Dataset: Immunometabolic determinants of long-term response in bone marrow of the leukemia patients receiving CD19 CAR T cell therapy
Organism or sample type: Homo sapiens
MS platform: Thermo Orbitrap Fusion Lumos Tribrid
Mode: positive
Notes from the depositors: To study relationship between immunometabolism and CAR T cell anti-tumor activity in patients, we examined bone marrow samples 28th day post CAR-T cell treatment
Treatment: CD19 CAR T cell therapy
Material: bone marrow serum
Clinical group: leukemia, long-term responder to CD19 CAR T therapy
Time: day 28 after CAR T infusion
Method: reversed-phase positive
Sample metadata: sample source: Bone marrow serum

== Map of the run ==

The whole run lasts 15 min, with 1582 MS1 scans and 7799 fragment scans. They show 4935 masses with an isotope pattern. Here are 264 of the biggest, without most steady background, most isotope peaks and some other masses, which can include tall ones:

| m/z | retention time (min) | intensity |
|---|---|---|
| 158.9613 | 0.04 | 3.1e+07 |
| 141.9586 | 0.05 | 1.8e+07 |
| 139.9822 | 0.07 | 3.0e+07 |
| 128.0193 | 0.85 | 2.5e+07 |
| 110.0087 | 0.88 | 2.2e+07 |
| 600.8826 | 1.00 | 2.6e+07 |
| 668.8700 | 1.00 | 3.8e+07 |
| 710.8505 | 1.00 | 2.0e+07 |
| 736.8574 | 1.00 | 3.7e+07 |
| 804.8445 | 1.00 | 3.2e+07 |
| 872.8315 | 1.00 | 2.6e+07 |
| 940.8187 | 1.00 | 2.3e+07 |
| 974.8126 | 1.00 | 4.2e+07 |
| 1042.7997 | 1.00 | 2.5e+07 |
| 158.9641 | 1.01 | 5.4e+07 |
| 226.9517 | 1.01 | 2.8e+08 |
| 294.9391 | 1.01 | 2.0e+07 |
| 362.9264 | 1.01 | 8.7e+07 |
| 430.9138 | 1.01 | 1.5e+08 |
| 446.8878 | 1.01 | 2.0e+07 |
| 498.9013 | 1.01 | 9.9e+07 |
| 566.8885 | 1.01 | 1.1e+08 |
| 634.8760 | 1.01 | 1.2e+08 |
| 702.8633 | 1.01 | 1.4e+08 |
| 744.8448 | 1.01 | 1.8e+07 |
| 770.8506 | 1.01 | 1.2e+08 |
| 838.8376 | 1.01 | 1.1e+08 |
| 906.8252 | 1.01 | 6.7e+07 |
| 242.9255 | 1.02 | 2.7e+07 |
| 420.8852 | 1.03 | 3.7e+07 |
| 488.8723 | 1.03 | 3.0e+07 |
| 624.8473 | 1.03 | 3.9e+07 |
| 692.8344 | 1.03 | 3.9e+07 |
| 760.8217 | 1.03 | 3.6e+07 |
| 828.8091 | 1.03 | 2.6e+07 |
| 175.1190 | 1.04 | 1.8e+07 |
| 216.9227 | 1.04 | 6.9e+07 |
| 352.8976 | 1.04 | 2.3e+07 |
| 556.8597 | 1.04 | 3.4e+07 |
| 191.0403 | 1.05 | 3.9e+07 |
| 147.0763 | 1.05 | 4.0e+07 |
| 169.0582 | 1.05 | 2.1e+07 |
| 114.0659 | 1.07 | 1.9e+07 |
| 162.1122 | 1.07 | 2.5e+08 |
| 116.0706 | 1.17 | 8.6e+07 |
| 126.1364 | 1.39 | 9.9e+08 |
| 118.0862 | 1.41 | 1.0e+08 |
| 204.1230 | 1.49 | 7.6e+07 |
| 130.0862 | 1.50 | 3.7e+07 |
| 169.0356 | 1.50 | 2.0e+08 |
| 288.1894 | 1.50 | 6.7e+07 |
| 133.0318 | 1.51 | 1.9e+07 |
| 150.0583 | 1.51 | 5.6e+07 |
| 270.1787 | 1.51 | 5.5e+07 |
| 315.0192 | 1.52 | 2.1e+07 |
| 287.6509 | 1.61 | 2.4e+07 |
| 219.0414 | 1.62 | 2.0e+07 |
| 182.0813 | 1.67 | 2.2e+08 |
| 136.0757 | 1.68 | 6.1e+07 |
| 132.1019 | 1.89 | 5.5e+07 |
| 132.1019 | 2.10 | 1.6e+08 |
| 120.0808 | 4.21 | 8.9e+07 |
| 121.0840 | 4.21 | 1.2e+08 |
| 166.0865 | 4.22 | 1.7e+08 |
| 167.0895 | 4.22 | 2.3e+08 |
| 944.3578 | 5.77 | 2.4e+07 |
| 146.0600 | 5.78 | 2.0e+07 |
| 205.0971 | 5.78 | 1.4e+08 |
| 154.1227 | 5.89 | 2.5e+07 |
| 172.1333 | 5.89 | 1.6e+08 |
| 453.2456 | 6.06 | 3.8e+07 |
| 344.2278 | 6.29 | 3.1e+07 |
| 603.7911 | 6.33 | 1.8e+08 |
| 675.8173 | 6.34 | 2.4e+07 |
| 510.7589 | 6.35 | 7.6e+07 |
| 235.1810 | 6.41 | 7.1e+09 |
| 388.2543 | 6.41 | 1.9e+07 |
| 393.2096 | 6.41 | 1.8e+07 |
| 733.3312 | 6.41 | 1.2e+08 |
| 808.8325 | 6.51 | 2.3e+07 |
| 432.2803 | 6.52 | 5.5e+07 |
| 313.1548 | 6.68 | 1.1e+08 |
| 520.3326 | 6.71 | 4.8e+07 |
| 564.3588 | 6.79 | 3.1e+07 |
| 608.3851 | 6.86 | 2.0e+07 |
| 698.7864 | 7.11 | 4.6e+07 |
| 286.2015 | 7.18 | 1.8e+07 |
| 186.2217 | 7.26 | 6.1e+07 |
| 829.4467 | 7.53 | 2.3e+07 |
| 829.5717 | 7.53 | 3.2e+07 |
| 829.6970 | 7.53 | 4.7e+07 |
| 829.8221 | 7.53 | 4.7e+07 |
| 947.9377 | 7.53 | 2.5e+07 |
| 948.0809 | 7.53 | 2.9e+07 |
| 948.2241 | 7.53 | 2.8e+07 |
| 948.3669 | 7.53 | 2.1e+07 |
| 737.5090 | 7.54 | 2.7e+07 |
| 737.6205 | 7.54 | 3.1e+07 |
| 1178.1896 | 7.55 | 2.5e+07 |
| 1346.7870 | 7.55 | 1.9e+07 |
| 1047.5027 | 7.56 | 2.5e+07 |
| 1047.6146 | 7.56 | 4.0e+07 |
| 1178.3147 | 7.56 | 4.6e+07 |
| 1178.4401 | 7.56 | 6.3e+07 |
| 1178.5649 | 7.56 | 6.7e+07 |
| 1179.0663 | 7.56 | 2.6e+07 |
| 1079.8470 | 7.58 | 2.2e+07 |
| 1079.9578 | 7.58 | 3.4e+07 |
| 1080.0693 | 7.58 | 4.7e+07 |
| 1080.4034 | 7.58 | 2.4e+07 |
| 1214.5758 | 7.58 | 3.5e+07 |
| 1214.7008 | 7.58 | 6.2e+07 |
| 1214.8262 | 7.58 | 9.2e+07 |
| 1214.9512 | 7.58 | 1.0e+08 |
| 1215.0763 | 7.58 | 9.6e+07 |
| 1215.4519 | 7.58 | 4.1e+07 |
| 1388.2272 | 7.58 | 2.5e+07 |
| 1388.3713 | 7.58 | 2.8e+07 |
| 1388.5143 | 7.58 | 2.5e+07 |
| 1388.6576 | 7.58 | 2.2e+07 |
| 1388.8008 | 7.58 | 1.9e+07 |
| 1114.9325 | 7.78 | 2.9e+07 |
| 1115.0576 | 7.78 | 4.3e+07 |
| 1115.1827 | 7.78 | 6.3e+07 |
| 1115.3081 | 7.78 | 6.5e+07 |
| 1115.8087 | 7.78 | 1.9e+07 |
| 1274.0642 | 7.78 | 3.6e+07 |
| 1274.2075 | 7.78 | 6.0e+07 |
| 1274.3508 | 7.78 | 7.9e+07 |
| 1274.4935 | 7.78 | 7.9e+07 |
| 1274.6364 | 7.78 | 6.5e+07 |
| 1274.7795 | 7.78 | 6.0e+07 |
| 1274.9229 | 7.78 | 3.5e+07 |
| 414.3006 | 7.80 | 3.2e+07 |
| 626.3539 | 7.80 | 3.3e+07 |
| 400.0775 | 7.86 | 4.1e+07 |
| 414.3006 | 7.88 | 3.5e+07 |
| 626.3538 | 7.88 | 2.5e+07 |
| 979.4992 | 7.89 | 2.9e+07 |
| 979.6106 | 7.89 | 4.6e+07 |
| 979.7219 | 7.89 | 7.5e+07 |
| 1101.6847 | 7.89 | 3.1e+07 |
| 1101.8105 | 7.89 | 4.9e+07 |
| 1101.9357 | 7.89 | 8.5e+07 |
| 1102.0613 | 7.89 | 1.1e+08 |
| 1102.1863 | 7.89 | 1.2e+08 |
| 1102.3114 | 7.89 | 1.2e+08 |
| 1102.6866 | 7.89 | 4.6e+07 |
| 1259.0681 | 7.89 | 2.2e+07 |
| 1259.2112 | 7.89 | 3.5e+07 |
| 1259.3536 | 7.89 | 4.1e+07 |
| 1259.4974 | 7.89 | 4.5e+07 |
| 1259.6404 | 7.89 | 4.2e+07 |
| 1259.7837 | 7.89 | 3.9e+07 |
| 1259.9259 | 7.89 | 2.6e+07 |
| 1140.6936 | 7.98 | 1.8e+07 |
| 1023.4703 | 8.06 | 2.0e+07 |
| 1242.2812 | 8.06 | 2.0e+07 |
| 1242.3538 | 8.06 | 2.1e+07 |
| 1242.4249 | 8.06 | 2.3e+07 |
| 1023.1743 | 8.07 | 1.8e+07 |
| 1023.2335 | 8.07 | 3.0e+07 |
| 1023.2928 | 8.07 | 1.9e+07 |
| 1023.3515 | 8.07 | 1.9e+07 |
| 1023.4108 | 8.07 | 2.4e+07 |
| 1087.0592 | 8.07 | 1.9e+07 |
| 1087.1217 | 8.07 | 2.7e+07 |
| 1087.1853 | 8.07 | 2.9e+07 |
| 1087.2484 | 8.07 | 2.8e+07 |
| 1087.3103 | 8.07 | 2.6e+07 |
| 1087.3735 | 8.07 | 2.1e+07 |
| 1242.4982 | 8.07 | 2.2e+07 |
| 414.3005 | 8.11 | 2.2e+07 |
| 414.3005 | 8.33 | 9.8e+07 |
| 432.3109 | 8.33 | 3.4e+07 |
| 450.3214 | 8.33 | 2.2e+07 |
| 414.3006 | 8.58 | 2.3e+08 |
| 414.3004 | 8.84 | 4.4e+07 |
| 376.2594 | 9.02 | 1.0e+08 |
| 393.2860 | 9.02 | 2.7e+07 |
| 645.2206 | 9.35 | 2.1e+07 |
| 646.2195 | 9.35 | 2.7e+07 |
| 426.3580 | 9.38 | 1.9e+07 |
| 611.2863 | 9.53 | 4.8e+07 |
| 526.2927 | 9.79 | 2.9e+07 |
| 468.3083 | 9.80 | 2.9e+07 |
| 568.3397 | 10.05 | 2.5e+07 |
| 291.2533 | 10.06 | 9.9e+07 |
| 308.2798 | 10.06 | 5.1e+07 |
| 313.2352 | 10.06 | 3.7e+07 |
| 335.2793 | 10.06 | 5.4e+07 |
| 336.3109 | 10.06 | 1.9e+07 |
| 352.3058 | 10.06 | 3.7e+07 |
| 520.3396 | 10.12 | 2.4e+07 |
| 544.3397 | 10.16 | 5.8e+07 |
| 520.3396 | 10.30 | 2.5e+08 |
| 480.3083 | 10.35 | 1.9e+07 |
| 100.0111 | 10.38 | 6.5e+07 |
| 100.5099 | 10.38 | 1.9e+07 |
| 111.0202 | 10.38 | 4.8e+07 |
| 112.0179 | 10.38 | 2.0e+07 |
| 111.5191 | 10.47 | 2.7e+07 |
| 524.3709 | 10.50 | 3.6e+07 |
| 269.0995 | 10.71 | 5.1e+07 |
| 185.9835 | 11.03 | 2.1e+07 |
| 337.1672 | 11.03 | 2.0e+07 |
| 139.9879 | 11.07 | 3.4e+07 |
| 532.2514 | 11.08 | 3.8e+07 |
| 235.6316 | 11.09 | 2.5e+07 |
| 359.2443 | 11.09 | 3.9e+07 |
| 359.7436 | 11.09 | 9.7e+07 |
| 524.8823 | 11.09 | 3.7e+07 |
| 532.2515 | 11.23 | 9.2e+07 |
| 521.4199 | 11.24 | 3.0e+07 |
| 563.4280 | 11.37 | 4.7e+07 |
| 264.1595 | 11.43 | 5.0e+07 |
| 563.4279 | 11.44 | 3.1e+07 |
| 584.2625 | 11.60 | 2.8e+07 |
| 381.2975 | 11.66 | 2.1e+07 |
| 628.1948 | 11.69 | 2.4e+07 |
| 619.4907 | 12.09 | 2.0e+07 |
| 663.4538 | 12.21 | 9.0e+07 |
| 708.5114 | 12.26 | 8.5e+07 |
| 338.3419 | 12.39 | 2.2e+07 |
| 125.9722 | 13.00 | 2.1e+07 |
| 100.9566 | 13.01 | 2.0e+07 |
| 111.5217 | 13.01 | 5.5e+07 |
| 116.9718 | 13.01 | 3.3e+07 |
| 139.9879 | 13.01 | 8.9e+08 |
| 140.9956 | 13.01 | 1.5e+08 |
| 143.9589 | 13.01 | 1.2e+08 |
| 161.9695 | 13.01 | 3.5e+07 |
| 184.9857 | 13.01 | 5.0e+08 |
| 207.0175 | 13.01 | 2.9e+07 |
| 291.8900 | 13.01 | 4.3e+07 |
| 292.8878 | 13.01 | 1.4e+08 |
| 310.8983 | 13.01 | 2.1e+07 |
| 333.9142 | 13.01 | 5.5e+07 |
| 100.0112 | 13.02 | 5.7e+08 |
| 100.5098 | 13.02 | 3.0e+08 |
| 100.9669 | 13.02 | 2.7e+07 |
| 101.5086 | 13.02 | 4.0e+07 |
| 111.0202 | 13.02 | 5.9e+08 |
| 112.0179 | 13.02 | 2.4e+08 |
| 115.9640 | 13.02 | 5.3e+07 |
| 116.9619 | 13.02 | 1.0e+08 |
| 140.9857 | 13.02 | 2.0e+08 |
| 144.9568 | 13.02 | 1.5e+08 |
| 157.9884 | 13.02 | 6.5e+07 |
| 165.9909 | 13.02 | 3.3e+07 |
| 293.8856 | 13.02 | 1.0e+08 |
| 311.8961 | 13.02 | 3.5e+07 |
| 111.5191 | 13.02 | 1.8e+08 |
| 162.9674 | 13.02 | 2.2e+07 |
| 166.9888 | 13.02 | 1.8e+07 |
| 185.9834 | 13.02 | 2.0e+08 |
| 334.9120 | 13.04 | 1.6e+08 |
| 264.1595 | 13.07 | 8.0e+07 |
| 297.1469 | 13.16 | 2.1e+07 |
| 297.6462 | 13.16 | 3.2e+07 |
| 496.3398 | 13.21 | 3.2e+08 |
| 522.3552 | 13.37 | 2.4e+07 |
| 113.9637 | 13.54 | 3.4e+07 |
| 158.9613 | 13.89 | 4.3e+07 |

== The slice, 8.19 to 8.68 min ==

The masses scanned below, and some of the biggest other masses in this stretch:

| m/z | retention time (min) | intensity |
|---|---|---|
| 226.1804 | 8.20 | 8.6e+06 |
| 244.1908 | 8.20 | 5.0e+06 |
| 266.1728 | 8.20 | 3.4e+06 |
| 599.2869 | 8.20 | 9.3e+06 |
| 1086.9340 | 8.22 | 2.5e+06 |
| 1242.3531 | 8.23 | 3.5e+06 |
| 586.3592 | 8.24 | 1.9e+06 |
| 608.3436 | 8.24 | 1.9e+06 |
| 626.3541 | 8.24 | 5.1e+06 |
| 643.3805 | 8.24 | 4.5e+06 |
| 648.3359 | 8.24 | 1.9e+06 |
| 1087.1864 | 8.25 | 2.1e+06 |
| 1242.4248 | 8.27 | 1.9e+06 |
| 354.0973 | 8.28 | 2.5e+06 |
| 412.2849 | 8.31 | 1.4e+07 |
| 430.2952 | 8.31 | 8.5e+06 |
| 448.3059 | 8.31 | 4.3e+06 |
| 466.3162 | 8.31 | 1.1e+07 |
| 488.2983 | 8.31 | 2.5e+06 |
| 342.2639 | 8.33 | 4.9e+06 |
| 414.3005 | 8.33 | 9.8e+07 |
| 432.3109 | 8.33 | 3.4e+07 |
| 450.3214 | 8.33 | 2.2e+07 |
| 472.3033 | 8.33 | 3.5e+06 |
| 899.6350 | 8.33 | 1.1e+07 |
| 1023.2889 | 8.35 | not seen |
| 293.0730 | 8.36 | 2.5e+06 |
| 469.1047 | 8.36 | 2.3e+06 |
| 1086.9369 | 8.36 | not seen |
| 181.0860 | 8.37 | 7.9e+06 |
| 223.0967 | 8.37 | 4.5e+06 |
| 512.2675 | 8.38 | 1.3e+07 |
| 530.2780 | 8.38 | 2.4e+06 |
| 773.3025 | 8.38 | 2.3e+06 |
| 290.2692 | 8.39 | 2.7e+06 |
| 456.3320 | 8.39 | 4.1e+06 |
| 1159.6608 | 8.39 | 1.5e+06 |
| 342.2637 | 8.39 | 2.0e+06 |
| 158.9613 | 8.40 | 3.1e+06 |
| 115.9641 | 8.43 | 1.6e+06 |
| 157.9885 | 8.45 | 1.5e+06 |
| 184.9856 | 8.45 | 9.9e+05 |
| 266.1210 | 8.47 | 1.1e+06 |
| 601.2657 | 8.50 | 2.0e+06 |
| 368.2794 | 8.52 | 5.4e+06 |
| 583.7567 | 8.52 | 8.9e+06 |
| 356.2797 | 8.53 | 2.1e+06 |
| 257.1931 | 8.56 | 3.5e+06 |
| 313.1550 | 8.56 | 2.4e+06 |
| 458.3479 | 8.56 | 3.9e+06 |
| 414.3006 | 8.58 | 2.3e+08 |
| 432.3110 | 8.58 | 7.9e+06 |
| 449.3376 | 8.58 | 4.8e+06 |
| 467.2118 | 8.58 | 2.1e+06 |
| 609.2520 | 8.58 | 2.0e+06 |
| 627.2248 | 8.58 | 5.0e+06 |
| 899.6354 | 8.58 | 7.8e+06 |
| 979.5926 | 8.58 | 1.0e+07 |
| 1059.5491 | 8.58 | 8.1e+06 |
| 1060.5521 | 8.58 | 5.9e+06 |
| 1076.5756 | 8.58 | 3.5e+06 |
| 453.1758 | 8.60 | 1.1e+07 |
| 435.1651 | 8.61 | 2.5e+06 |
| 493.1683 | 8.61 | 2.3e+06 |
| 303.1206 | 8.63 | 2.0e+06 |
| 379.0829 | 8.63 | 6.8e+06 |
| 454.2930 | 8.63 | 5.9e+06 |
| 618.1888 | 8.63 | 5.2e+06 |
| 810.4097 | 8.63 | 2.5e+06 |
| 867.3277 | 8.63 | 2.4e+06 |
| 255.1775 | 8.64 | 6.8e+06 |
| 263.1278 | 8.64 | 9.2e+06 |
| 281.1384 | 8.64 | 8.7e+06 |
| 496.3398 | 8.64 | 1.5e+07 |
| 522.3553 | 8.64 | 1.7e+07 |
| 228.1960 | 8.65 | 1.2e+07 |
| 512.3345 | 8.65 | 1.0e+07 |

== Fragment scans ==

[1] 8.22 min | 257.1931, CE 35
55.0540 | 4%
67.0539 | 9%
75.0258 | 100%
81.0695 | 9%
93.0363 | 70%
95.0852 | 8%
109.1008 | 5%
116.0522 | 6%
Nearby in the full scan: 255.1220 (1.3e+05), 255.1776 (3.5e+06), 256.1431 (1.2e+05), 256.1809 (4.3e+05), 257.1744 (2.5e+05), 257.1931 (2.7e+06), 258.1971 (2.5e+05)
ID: Probably not a sample metabolite as such: aluminium adduct ion, AlC13H28NO2+.

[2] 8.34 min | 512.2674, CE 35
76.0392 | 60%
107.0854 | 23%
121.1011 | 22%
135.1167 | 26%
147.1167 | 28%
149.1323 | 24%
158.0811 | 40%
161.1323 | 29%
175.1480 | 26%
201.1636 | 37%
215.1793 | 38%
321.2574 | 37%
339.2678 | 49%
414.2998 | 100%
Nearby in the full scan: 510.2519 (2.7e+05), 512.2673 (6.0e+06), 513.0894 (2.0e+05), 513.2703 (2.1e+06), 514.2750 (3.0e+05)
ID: [M+H-H2O]+ of C26H43NO8S; probably glycodeoxycholic acid 3-sulfate, CC(CCC(=O)NCC(=O)O)C1CCC2C3CCC4CC(OS(=O)(=O)O)CCC4(C)C3CC(O)C12C or a near isomer. Likely class: Steroids and steroid derivatives.
Possible structures (probability): glycodeoxycholic acid 3-sulfate, CC(CCC(=O)NCC(=O)O)C1CCC2C3CCC4CC(OS(=O)(=O)O)CCC4(C)C3CC(O)C12C as [M+H-H2O]+ 27%; CC(CCC(=O)NCC(=O)O)C1CCC2C3C(O)CC4CC(OS(=O)(=O)O)CCC4(C)C3CCC12C as [M+H-H2O]+ 10%; CC(CCC(=O)NCC(=O)O)C1CCC2C3C=CC4CC(OS(=O)(=O)O)CCC4(C)C3CCC12C as [M+H]+ (in silico) 3%; other 60%
Assigned peaks: m/z 414.2998 C26H40NO3+; m/z 339.2678 C24H35O+; m/z 321.2574 C24H33+; m/z 215.1793 C16H23+; m/z 201.1636 C15H21+; m/z 175.1480 C13H19+; m/z 161.1323 C12H17+; m/z 158.0811 C7H12NO3+; m/z 149.1323 C11H17+; m/z 147.1167 C11H15+; m/z 135.1167 C10H15+; m/z 121.1011 C9H13+; m/z 107.0854 C8H11+; m/z 76.0392 C2H6NO2+

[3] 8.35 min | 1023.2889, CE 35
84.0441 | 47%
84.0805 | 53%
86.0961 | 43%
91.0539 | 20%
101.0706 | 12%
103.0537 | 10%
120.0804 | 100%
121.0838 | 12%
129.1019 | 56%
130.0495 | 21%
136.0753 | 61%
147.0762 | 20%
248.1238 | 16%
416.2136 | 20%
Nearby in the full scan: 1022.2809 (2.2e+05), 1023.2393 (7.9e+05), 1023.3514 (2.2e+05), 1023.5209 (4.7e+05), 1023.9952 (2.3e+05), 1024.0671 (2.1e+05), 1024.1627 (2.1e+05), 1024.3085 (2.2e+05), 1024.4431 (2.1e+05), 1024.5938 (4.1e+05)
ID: Low-mass fragments fit 147.0762 C5H11N2O3+, 136.0753 C8H10NO+, 130.0495 C5H8NO3+, 129.1019 C6H13N2O+, 120.0804 C8H10N+, 103.0537 C8H7+, 101.0706 C4H9N2O+, 91.0539 C7H7+, 86.0961 C5H12N+, 84.0805 C5H10N+, 84.0441 C4H6NO+. Commonly read as 136.0753 (tyrosine immonium), 120.0804 (phenylalanine immonium), 91.0539 (benzyl or tropylium), though other structures fit.

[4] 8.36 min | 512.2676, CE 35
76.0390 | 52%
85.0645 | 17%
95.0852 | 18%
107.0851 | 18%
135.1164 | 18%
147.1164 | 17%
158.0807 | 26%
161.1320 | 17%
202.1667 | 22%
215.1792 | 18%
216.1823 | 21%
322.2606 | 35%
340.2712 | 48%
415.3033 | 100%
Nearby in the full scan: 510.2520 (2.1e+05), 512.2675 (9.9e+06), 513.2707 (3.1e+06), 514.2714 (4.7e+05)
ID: Tentative composition C26H42NO7S+. This ion alone may not settle the call.
Assigned peaks: m/z 215.1792 C16H23+; m/z 161.1320 C12H17+; m/z 158.0807 C7H12NO3+; m/z 147.1164 C11H15+; m/z 135.1164 C10H15+; m/z 107.0851 C8H11+; m/z 95.0852 C7H11+; m/z 85.0645 C5H9O+; m/z 76.0390 C2H6NO2+

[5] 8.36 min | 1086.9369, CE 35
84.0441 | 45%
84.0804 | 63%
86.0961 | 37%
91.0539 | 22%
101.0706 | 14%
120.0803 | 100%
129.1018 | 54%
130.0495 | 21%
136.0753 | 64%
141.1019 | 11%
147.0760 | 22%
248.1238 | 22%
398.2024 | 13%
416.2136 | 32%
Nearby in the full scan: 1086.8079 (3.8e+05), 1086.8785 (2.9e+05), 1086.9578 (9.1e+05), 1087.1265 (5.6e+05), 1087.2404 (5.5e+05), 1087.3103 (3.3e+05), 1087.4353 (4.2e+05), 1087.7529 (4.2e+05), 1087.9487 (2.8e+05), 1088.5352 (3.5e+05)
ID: Low-mass fragments fit 147.0760 C5H11N2O3+, 141.1019 C7H13N2O+, 136.0753 C8H10NO+, 130.0495 C5H8NO3+, 129.1018 C6H13N2O+, 120.0803 C8H10N+, 101.0706 C4H9N2O+, 91.0539 C7H7+, 86.0961 C5H12N+, 84.0804 C5H10N+, 84.0441 C4H6NO+. Commonly read as 136.0753 (tyrosine immonium), 120.0803 (phenylalanine immonium), 91.0539 (benzyl or tropylium), though other structures fit.

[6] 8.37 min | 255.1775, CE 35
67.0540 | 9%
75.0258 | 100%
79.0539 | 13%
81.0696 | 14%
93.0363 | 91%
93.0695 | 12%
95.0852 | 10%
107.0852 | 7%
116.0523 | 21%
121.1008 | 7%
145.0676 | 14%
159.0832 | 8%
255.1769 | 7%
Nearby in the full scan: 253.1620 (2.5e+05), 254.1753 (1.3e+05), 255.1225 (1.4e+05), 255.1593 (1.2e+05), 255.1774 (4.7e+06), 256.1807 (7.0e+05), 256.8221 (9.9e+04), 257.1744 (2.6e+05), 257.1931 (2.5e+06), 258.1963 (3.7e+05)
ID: Tentative formulas, best first: C15H27OS+ 0.88. If C15H27OS+: assigned product ions: 159.0832 C8H15OS+, 145.0676 C7H13OS+, 121.1008 C9H13+, 107.0852 C8H11+, 95.0852 C7H11+, 93.0695 C7H9+, 93.0363 C3H9OS+, 81.0696 C6H9+, 79.0539 C6H7+, 75.0258 C3H7S+, 67.0540 C5H7+.

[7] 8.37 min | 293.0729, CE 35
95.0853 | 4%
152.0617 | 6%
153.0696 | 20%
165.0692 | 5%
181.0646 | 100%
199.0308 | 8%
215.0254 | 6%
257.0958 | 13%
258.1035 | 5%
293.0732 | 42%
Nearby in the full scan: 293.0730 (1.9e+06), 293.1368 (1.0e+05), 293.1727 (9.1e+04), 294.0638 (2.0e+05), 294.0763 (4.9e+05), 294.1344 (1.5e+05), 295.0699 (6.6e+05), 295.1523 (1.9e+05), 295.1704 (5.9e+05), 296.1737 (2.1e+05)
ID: Ion formula C19H14ClO+; adduct and structure open.
Assigned peaks: m/z 293.0732 precursor; m/z 257.0958 C19H13O+; m/z 215.0254 C13H8ClO+; m/z 199.0308 C13H8Cl+; m/z 181.0646 C13H9O+; m/z 165.0692 C13H9+; m/z 153.0696 C12H9+

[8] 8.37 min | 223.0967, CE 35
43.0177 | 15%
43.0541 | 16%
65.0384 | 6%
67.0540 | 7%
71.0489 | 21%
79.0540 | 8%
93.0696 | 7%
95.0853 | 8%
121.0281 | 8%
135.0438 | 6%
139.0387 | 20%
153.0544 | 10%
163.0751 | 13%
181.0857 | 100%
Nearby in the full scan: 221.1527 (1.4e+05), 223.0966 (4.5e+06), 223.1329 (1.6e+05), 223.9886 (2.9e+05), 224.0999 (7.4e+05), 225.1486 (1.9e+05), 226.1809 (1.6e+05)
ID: Ion formula C12H15O4+; adduct and structure open. Likely class: Fatty Acyls.
Assigned peaks: m/z 181.0857 C10H13O3+; m/z 163.0751 C10H11O2+; m/z 153.0544 C8H9O3+; m/z 139.0387 C7H7O3+; m/z 135.0438 C8H7O2+; m/z 121.0281 C7H5O2+; m/z 95.0853 C7H11+; m/z 93.0696 C7H9+; m/z 79.0540 C6H7+; m/z 71.0489 C4H7O+; m/z 67.0540 C5H7+; m/z 65.0384 C5H5+; m/z 43.0541 C3H7+; m/z 43.0177 C2H3O+

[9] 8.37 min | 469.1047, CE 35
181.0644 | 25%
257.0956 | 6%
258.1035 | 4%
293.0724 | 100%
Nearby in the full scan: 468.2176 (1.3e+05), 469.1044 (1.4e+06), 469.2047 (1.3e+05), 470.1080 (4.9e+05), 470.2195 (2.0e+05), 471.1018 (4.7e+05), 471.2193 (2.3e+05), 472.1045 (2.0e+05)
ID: Tentative composition C25H22ClO7+.
Assigned peaks: m/z 293.0724 C19H14ClO+; m/z 257.0956 C19H13O+; m/z 181.0644 C13H9O+

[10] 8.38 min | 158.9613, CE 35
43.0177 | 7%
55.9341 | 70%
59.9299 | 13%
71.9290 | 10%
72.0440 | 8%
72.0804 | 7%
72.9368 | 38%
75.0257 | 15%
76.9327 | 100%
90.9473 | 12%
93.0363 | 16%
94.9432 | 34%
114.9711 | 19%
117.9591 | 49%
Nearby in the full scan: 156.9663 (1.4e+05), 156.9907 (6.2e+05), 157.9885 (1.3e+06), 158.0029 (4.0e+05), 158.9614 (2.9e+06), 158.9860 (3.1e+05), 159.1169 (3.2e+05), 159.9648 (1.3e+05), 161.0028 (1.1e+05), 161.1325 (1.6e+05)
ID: Likely salt cluster ion. This scan alone may not settle the call.

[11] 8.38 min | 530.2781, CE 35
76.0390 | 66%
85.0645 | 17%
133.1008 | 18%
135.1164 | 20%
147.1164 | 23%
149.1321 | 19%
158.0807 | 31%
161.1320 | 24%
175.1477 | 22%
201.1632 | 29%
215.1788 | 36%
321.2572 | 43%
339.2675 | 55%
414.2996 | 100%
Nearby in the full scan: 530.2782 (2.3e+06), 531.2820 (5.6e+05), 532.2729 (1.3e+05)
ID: Ion formula C26H44NO8S+; adduct and structure open. Likely class: Steroids and steroid derivatives.
Assigned peaks: m/z 339.2675 C24H35O+; m/z 321.2572 C24H33+; m/z 215.1788 C16H23+; m/z 201.1632 C15H21+; m/z 175.1477 C13H19+; m/z 161.1320 C12H17+; m/z 158.0807 C7H12NO3+; m/z 149.1321 C11H17+; m/z 147.1164 C11H15+; m/z 135.1164 C10H15+; m/z 133.1008 C10H13+; m/z 85.0645 C5H9O+; m/z 76.0390 C2H6NO2+

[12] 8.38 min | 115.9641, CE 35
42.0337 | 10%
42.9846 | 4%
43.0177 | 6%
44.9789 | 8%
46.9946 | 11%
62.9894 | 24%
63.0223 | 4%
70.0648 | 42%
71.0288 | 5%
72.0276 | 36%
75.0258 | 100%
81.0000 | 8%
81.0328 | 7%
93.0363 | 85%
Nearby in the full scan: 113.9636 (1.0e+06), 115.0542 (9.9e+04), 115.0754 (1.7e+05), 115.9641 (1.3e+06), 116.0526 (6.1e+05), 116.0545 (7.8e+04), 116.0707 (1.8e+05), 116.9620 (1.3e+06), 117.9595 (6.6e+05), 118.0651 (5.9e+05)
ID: Not annotated.

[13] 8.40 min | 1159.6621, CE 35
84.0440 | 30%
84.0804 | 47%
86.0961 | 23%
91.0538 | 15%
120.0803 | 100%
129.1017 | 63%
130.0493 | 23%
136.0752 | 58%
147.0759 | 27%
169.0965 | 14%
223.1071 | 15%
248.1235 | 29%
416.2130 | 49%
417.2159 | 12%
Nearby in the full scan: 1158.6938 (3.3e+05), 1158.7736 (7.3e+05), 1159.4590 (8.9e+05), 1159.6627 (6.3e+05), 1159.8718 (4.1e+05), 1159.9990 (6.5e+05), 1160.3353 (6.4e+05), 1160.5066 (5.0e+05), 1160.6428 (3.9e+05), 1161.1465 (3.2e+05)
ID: Low-mass fragments fit 169.0965 C8H13N2O2+, 147.0759 C5H11N2O3+, 136.0752 C8H10NO+, 130.0493 C5H8NO3+, 129.1017 C6H13N2O+, 120.0803 C8H10N+, 91.0538 C7H7+, 86.0961 C5H12N+, 84.0804 C5H10N+, 84.0440 C4H6NO+. Commonly read as 136.0752 (tyrosine immonium), 120.0803 (phenylalanine immonium), 86.0961 (leucine or isoleucine immonium), though other structures fit. The spectrum may be mixed.

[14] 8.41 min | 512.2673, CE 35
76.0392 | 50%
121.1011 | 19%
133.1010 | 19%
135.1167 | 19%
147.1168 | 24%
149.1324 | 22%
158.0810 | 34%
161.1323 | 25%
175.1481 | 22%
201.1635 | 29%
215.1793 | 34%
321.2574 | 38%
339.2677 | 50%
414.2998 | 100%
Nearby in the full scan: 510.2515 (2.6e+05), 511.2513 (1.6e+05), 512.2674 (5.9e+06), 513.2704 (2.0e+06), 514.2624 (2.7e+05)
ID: [M+H-H2O]+ of C26H43NO8S; probably glycodeoxycholic acid 3-sulfate, CC(CCC(=O)NCC(=O)O)C1CCC2C3CCC4CC(OS(=O)(=O)O)CCC4(C)C3CC(O)C12C or a near isomer. Likely class: Steroids and steroid derivatives.
Possible structures (probability): glycodeoxycholic acid 3-sulfate, CC(CCC(=O)NCC(=O)O)C1CCC2C3CCC4CC(OS(=O)(=O)O)CCC4(C)C3CC(O)C12C as [M+H-H2O]+ 27%; CC(CCC(=O)NCC(=O)O)C1CCC2C3C(O)CC4CC(OS(=O)(=O)O)CCC4(C)C3CCC12C as [M+H-H2O]+ 10%; CC(CCC(=O)NCC(=O)O)C1CCC2C3C=CC4CC(OS(=O)(=O)O)CCC4(C)C3CCC12C as [M+H]+ (in silico) 3%; other 60%
Assigned peaks: m/z 414.2998 C26H40NO3+; m/z 339.2677 C24H35O+; m/z 321.2574 C24H33+; m/z 215.1793 C16H23+; m/z 201.1635 C15H21+; m/z 175.1481 C13H19+; m/z 161.1323 C12H17+; m/z 158.0810 C7H12NO3+; m/z 149.1324 C11H17+; m/z 147.1168 C11H15+; m/z 135.1167 C10H15+; m/z 133.1010 C10H13+; m/z 121.1011 C9H13+; m/z 76.0392 C2H6NO2+

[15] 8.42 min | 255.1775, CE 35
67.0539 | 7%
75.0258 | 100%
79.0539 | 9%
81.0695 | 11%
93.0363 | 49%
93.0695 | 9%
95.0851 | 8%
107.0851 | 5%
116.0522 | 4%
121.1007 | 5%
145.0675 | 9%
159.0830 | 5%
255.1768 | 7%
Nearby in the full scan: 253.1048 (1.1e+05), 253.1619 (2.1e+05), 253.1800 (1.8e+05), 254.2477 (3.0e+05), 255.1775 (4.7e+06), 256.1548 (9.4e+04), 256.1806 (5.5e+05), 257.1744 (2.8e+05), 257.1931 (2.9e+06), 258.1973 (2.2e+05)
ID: Tentative formulas, best first: C15H27OS+ 0.80. If C15H27OS+: assigned ions: 159.0830 C8H15OS+, 145.0675 C7H13OS+, 121.1007 C9H13+, 107.0851 C8H11+, 95.0851 C7H11+, 93.0695 C7H9+, 93.0363 C3H9OS+, 81.0695 C6H9+, 79.0539 C6H7+, 75.0258 C3H7S+, 67.0539 C5H7+.

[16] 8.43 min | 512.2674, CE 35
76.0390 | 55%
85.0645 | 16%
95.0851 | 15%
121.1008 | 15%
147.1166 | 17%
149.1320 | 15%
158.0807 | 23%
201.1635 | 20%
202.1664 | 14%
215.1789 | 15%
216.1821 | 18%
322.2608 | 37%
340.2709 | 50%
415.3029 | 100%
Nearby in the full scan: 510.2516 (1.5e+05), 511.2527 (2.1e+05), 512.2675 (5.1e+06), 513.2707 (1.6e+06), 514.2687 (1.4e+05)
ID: Tentative composition C26H42NO7S+. This ion alone may not settle the call.
Assigned peaks: m/z 215.1789 C16H23+; m/z 201.1635 C15H21+; m/z 158.0807 C7H12NO3+; m/z 149.1320 C11H17+; m/z 147.1166 C11H15+; m/z 121.1008 C9H13+; m/z 95.0851 C7H11+; m/z 85.0645 C5H9O+; m/z 76.0390 C2H6NO2+

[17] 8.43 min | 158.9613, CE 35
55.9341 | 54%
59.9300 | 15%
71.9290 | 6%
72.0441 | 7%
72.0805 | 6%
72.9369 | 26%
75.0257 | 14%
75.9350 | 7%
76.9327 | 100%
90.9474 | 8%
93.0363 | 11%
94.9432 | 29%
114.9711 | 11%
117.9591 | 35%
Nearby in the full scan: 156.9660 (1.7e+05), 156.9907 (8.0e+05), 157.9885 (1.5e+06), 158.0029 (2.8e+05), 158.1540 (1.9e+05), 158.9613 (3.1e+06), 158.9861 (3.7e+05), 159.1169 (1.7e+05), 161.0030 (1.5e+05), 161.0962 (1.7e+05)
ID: Likely salt cluster ion. This scan alone may not settle the call.

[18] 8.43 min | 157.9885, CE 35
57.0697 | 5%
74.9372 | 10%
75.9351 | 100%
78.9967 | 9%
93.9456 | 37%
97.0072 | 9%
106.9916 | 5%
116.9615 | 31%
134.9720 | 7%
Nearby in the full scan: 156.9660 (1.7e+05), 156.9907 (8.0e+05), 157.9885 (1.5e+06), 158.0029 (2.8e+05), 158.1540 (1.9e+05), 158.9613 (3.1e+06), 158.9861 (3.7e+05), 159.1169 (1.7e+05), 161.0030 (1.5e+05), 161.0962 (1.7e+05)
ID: Likely inorganic or metal-containing ion.

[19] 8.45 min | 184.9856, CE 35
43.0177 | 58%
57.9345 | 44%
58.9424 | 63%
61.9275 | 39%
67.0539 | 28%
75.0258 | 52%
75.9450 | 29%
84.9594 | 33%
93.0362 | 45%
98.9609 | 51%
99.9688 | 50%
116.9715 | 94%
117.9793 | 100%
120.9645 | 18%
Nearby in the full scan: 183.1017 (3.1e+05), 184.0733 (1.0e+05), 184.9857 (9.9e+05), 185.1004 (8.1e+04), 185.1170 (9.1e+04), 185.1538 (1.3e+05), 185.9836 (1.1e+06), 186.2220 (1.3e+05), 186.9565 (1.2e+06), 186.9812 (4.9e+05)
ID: Likely inorganic or metal-containing ion.

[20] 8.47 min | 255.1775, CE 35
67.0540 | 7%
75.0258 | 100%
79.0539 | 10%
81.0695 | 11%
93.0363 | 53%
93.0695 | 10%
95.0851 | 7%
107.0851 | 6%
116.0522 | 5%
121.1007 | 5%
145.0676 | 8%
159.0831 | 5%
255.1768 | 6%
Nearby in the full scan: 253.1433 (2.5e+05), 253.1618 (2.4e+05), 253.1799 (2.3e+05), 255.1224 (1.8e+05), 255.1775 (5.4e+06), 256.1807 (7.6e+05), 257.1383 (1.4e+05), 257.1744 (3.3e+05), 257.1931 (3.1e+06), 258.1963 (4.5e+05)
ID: Tentative formulas, best first: C15H27OS+ 0.86. If C15H27OS+: fragment formulas: 159.0831 C8H15OS+, 145.0676 C7H13OS+, 121.1007 C9H13+, 107.0851 C8H11+, 95.0851 C7H11+, 93.0695 C7H9+, 93.0363 C3H9OS+, 81.0695 C6H9+, 79.0539 C6H7+, 75.0258 C3H7S+, 67.0540 C5H7+.

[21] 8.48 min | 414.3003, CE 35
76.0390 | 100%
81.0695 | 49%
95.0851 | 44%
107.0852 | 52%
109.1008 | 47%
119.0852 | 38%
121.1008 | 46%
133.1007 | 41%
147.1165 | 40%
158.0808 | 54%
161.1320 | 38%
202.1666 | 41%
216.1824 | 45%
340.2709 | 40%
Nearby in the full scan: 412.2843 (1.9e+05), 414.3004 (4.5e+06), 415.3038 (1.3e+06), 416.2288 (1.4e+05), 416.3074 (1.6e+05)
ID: [M+H-2H2O]+ of C26H43NO5; probably Glycoursodeoxycholic acid, CC(CCC(=O)NCC(=O)O)C1CCC2C3C(O)CC4CC(O)CCC4(C)C3CCC12C or a near isomer. Likely class: Steroids and steroid derivatives.
Possible structures (probability): Glycoursodeoxycholic acid, CC(CCC(=O)NCC(=O)O)C1CCC2C3C(O)CC4CC(O)CCC4(C)C3CCC12C as [M+H-2H2O]+ 21%; Glycohyodeoxycholic acid, CC(CCC(=O)NCC(=O)O)C1CCC2C3CC(O)C4CC(O)CCC4(C)C3CCC12C as [M+H-2H2O]+ 11%; CC(CCC(=O)NCC(=O)O)C1CCC2C3CC=C4CC(O)CCC4(C)C3CCC12C as [M+H-H2O]+ 6%; glycodeoxycholic acid, CC(CCC(=O)NCC(=O)O)C1CCC2C3CCC4CC(O)CCC4(C)C3CC(O)C12C as [M+H-2H2O]+ 4%; other 58%
Assigned peaks: m/z 161.1320 C12H17+; m/z 158.0808 C7H12NO3+; m/z 147.1165 C11H15+; m/z 133.1007 C10H13+; m/z 121.1008 C9H13+; m/z 119.0852 C9H11+; m/z 109.1008 C8H13+; m/z 107.0852 C8H11+; m/z 95.0851 C7H11+; m/z 81.0695 C6H9+; m/z 76.0390 C2H6NO2+

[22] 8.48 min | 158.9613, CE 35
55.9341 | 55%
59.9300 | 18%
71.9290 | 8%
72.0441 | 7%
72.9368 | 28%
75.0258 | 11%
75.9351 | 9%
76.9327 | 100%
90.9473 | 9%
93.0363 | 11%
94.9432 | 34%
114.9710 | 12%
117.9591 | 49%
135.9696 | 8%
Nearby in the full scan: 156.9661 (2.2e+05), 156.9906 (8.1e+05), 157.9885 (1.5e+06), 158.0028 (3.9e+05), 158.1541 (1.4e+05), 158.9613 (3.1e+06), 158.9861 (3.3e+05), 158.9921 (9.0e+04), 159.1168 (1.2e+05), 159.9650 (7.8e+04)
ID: Likely salt cluster ion. This scan alone may not settle the call.

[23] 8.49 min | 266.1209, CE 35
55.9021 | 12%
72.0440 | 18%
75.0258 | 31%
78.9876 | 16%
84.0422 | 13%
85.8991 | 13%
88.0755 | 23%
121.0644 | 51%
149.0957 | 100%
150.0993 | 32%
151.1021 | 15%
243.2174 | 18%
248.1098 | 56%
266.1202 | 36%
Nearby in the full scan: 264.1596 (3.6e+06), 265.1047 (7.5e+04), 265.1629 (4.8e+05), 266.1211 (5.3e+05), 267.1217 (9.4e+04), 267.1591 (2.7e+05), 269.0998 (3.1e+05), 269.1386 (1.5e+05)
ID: Tentative formulas, best first: C14H20NO2S+ 0.82. Top candidate: [M+H]+ of C14H19NO2S. If C14H20NO2S+: fragments: 248.1098 C14H18NOS+, 149.0957 C10H13O+, 121.0644 C8H9O+, 88.0755 C4H10NO+, 75.0258 C3H7S+, 72.0440 C3H6NO+. Mass differences fit H2O to 248.1098.

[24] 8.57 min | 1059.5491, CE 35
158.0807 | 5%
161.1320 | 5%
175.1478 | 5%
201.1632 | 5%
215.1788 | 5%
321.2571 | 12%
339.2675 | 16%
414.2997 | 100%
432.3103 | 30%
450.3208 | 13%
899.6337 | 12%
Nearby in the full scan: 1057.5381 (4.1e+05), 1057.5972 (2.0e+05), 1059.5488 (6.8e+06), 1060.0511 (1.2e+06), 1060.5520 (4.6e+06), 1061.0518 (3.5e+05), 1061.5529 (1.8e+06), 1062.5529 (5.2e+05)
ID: Low-mass fragments fit 161.1320 C12H17+, 158.0807 C7H12NO3+.

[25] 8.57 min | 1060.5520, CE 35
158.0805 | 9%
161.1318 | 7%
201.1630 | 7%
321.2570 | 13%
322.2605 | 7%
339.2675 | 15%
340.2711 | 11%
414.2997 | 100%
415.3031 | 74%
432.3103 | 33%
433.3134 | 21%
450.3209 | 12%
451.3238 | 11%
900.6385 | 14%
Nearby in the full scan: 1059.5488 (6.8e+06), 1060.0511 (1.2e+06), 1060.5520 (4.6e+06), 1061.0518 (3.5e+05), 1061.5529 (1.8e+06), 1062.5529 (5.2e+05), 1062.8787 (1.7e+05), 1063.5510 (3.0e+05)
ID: Low-mass fragments fit 161.1318 C12H17+, 158.0805 C7H12NO3+.

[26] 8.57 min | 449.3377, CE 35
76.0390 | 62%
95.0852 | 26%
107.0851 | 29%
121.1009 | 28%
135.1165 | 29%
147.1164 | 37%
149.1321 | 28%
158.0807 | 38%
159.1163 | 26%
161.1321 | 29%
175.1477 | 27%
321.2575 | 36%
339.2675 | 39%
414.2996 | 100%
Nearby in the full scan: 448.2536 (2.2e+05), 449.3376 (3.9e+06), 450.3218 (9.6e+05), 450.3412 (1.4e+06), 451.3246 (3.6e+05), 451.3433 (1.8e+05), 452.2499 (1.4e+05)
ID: Tentative composition C26H45N2O4+.
Possible structures for C26H41NO4 [M+NH4]+ (probability): CC(CCC(=O)NCC(=O)O)C1CCC2C3CC=C4CC(O)CCC4(C)C3CCC12C 12%; other 88%
Assigned peaks: m/z 414.2996 C26H40NO3+; m/z 339.2675 C24H35O+; m/z 321.2575 C24H33+; m/z 175.1477 C13H19+; m/z 161.1321 C12H17+; m/z 159.1163 C12H15+; m/z 158.0807 C7H12NO3+; m/z 149.1321 C11H17+; m/z 147.1164 C11H15+; m/z 135.1165 C10H15+; m/z 121.1009 C9H13+; m/z 107.0851 C8H11+; m/z 95.0852 C7H11+; m/z 76.0390 C2H6NO2+

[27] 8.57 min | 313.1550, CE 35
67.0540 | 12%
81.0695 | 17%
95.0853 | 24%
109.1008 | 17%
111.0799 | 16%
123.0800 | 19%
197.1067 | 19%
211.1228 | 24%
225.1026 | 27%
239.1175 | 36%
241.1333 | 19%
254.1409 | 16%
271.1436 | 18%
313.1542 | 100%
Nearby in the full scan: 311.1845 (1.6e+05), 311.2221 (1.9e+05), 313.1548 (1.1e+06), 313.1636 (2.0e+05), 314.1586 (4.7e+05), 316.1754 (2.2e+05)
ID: Tentative composition C18H21N2O3+.
Assigned peaks: m/z 313.1542 precursor; m/z 271.1436 C16H19N2O2+; m/z 254.1409 C16H18N2O+•; m/z 241.1333 C15H17N2O+; m/z 239.1175 C15H15N2O+; m/z 211.1228 C14H15N2+; m/z 197.1067 C13H13N2+; m/z 123.0800 C8H11O+; m/z 111.0799 C7H11O+; m/z 109.1008 C8H13+; m/z 95.0853 C7H11+; m/z 81.0695 C6H9+; m/z 67.0540 C5H7+

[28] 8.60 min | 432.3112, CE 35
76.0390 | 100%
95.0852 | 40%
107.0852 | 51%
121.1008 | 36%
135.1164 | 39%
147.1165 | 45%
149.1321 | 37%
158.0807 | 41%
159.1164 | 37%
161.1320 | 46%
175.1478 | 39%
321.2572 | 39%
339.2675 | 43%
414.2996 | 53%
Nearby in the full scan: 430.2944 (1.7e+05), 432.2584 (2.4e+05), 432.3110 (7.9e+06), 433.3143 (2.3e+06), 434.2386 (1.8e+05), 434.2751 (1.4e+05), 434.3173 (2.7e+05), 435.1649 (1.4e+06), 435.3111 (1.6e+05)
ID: Elutes with scan 21, and together they fit one molecule, C26H43NO5, as [M+H-2H2O]+ there and [M+H-H2O]+ here. The ion is then C26H42NO4+.
Assigned peaks: m/z 414.2996 C26H40NO3+; m/z 339.2675 C24H35O+; m/z 321.2572 C24H33+; m/z 175.1478 C13H19+; m/z 161.1320 C12H17+; m/z 159.1164 C12H15+; m/z 158.0807 C7H12NO3+; m/z 149.1321 C11H17+; m/z 147.1165 C11H15+; m/z 135.1164 C10H15+; m/z 121.1008 C9H13+; m/z 107.0852 C8H11+; m/z 95.0852 C7H11+; m/z 76.0390 C2H6NO2+

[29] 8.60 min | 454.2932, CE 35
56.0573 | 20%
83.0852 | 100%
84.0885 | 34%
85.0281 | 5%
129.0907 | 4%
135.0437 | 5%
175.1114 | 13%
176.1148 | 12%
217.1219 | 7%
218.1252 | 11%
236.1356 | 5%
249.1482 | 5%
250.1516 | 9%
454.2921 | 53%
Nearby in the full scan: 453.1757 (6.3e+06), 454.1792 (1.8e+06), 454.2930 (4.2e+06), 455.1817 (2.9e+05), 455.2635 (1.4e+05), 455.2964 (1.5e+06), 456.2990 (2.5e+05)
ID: Ion formula C26H41NNaO4+; adduct and structure open. This ion alone may not settle the call.
Assigned peaks: m/z 454.2921 precursor; m/z 249.1482 C15H21O3+; m/z 217.1219 C14H17O2+; m/z 175.1114 C12H15O+; m/z 135.0437 C8H7O2+; m/z 129.0907 C7H13O2+; m/z 85.0281 C4H5O2+; m/z 83.0852 C6H11+

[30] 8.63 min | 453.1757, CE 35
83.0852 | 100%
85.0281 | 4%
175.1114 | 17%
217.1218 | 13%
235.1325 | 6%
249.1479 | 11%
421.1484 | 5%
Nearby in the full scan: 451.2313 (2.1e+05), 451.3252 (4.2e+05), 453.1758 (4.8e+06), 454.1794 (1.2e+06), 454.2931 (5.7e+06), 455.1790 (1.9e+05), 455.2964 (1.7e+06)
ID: Ion formula C22H29O10+; adduct and structure open. Likely class: Benzene and substituted derivatives.
Assigned peaks: m/z 421.1484 C21H25O9+; m/z 249.1479 C15H21O3+; m/z 235.1325 C14H19O3+; m/z 217.1218 C14H17O2+; m/z 175.1114 C12H15O+; m/z 85.0281 C4H5O2+; m/z 83.0852 C6H11+

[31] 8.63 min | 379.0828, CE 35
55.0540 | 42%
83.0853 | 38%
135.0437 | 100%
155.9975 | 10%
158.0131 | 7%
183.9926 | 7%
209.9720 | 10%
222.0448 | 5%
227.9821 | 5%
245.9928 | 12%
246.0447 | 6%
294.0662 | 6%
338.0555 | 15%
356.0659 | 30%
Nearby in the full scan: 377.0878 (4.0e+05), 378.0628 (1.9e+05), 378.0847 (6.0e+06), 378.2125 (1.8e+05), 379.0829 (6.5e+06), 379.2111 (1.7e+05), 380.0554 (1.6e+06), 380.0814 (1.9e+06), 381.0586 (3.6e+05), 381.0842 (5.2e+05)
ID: Low-mass fragments fit 83.0853 C6H11+, 55.0540 C4H7+.

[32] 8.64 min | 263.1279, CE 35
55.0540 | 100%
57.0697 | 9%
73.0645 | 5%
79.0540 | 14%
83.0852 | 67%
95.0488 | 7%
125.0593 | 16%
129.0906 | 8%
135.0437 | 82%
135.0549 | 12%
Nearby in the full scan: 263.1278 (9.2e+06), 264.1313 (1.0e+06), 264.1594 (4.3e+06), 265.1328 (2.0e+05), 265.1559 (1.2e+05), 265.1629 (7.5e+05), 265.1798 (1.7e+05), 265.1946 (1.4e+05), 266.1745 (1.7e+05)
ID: Ion formula C15H19O4+; adduct and structure open.
Assigned peaks: m/z 135.0437 C8H7O2+; m/z 129.0906 C7H13O2+; m/z 125.0593 C7H9O2+; m/z 95.0488 C6H7O+; m/z 83.0852 C6H11+; m/z 79.0540 C6H7+; m/z 73.0645 C4H9O+; m/z 57.0697 C4H9+; m/z 55.0540 C4H7+

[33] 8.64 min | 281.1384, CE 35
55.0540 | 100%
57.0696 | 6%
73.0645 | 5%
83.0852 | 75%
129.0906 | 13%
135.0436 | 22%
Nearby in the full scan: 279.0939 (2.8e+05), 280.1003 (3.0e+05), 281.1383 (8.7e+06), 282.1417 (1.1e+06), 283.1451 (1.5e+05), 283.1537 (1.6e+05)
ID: [M+H]+ of C15H20O5; a weak lead is 3-(4-carboxy-4-methylpentoxy)-4-methylbenzoic acid, Cc1ccc(C(=O)O)cc1OCCCC(C)(C)C(=O)O or something close to it. Likely class: Benzene and substituted derivatives.
Possible structures for C15H20O5 [M+H]+ (probability): 3-(4-carboxy-4-methylpentoxy)-4-methylbenzoic acid, Cc1ccc(C(=O)O)cc1OCCCC(C)(C)C(=O)O 40%; other 60%
Assigned peaks: m/z 135.0436 C8H7O2+; m/z 129.0906 C7H13O2+; m/z 83.0852 C6H11+; m/z 73.0645 C4H9O+; m/z 57.0696 C4H9+; m/z 55.0540 C4H7+

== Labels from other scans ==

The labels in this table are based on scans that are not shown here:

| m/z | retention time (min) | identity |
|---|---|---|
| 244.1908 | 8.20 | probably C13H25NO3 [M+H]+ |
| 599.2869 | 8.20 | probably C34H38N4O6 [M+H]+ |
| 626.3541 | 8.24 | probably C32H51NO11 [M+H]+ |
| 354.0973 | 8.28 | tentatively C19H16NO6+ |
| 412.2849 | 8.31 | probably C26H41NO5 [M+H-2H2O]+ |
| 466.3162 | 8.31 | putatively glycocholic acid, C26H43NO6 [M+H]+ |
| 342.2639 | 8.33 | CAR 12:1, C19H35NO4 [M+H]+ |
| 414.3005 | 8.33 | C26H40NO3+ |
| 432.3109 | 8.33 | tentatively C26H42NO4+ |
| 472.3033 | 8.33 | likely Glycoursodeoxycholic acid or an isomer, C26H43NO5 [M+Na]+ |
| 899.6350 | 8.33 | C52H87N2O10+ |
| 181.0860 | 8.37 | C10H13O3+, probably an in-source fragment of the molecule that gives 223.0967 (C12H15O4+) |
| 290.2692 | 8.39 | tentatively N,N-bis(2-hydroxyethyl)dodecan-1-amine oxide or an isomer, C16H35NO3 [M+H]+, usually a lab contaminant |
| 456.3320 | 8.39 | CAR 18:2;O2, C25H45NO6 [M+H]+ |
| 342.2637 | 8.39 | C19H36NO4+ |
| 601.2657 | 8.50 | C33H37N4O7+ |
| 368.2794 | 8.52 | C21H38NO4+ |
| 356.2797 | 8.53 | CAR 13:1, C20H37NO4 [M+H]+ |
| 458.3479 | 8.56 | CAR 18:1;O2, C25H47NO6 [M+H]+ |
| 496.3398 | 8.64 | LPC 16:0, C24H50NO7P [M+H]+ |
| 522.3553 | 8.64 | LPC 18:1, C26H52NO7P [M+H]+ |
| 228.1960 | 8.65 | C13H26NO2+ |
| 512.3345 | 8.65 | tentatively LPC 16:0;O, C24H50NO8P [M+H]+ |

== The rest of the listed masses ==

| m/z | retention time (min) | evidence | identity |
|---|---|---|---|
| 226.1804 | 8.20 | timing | probably [M+H-H2O]+ of the molecule that gives 244.1908 (C13H25NO3) |
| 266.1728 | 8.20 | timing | probably [M+Na]+ of the molecule that gives 244.1908 (C13H25NO3) |
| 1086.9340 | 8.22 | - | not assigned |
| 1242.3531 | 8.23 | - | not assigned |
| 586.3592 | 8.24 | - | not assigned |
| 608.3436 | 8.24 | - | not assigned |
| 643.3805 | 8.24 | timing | probably [M+NH4]+ of the molecule that gives 626.3541 (C32H51NO11) |
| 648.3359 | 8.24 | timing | probably [M+Na]+ of the molecule that gives 626.3541 (C32H51NO11) |
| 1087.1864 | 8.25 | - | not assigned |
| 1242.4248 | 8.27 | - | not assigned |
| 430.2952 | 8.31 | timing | probably [M+H-2H2O]+ of the molecule that gives 466.3162 (putatively glycocholic acid) |
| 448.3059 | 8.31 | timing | probably [M+H-H2O]+ of the molecule that gives 466.3162 (putatively glycocholic acid) |
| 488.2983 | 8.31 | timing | probably [M+Na]+ of the molecule that gives 466.3162 (putatively glycocholic acid) |
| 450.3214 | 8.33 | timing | probably [M+H]+ of the molecule that gives 472.3033 (likely Glycoursodeoxycholic acid or an isomer) |
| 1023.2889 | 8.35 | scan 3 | not assigned |
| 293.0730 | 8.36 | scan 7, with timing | C19H14ClO+, probably an in-source fragment of the molecule that gives 469.1047 (tentatively C25H22ClO7+) |
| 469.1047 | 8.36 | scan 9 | tentatively C25H22ClO7+ |
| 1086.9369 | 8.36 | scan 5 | not assigned |
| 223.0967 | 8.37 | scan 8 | C12H15O4+ |
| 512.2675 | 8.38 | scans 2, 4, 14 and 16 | likely glycodeoxycholic acid 3-sulfate or an isomer, C26H43NO8S [M+H-H2O]+ |
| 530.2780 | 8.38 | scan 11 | C26H44NO8S+ |
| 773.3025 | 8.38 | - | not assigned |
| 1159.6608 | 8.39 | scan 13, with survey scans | probably an isotope peak of 1159.3270 |
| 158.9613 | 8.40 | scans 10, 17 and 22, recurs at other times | probably a salt cluster ion (perhaps background, or a peak's tail) |
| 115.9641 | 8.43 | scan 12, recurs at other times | not assigned (perhaps background, or a peak's tail) |
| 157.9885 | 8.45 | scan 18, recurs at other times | probably an inorganic or metal-containing ion (perhaps background, or a peak's tail) |
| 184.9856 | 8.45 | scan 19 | probably an inorganic or metal-containing ion |
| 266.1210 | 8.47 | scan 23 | not assigned |
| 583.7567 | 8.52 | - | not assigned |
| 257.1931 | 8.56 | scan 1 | probably an aluminium adduct ion |
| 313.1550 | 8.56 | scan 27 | tentatively C18H21N2O3+ |
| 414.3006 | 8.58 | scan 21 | likely Glycoursodeoxycholic acid or an isomer, C26H43NO5 [M+H-2H2O]+ |
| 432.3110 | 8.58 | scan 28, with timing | probably [M+H-H2O]+ of the molecule that gives 414.3006 (likely Glycoursodeoxycholic acid or an isomer) |
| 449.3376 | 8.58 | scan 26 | tentatively C26H45N2O4+ |
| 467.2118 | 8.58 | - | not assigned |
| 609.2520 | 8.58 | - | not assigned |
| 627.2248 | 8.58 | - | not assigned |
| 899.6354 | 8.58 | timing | probably [2M+H]+ of the molecule that gives 414.3006 (likely Glycoursodeoxycholic acid or an isomer) |
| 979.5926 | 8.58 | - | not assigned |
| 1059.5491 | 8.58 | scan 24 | not assigned |
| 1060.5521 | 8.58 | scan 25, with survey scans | probably an isotope peak of 1059.5491 |
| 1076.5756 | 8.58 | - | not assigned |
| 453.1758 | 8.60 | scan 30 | C22H29O10+ |
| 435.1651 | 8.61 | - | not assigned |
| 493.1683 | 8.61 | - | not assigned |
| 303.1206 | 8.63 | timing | probably [M+Na]+ of the molecule that gives 281.1384 (C15H20O5) |
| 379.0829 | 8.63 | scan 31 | not assigned |
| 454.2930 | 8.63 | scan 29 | probably C26H41NNaO4+ |
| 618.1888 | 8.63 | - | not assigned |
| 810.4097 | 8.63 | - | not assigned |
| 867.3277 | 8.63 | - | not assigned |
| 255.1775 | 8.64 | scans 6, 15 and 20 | not assigned |
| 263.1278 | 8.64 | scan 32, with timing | probably [M+H-H2O]+ of the molecule that gives 281.1384 (C15H20O5) |
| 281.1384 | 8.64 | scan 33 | tentatively 3-(4-carboxy-4-methylpentoxy)-4-methylbenzoic acid or an isomer, C15H20O5 [M+H]+ |

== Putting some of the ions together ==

- At 8.20 min, 3 masses probably come from one molecule, C13H25NO3: 244.1908 [M+H]+, 266.1728 [M+Na]+ and 226.1804 [M+H-H2O]+.
- At 8.24 min, 3 masses probably come from one molecule, C32H51NO11: 626.3541 [M+H]+, 648.3359 [M+Na]+ and 643.3805 [M+NH4]+.
- At 8.31 min, 4 masses probably come from one molecule, putatively glycocholic acid (C26H43NO6): 466.3162 [M+H]+, 488.2983 [M+Na]+, 448.3059 [M+H-H2O]+ and 430.2952 [M+H-2H2O]+.
- At 8.33 min, 2 masses probably come from one molecule, likely Glycoursodeoxycholic acid or an isomer (C26H43NO5): 472.3033 [M+Na]+ and 450.3214 [M+H]+.
- At 8.58 min, 3 masses probably come from one molecule, likely Glycoursodeoxycholic acid or an isomer (C26H43NO5): 414.3006 [M+H-2H2O]+, 432.3110 [M+H-H2O]+ and 899.6354 [2M+H]+.
- At 8.64 min, 3 masses probably come from one molecule, tentatively 3-(4-carboxy-4-methylpentoxy)-4-methylbenzoic acid or an isomer (C15H20O5): 281.1384 [M+H]+, 303.1206 [M+Na]+ and 263.1278 [M+H-H2O]+.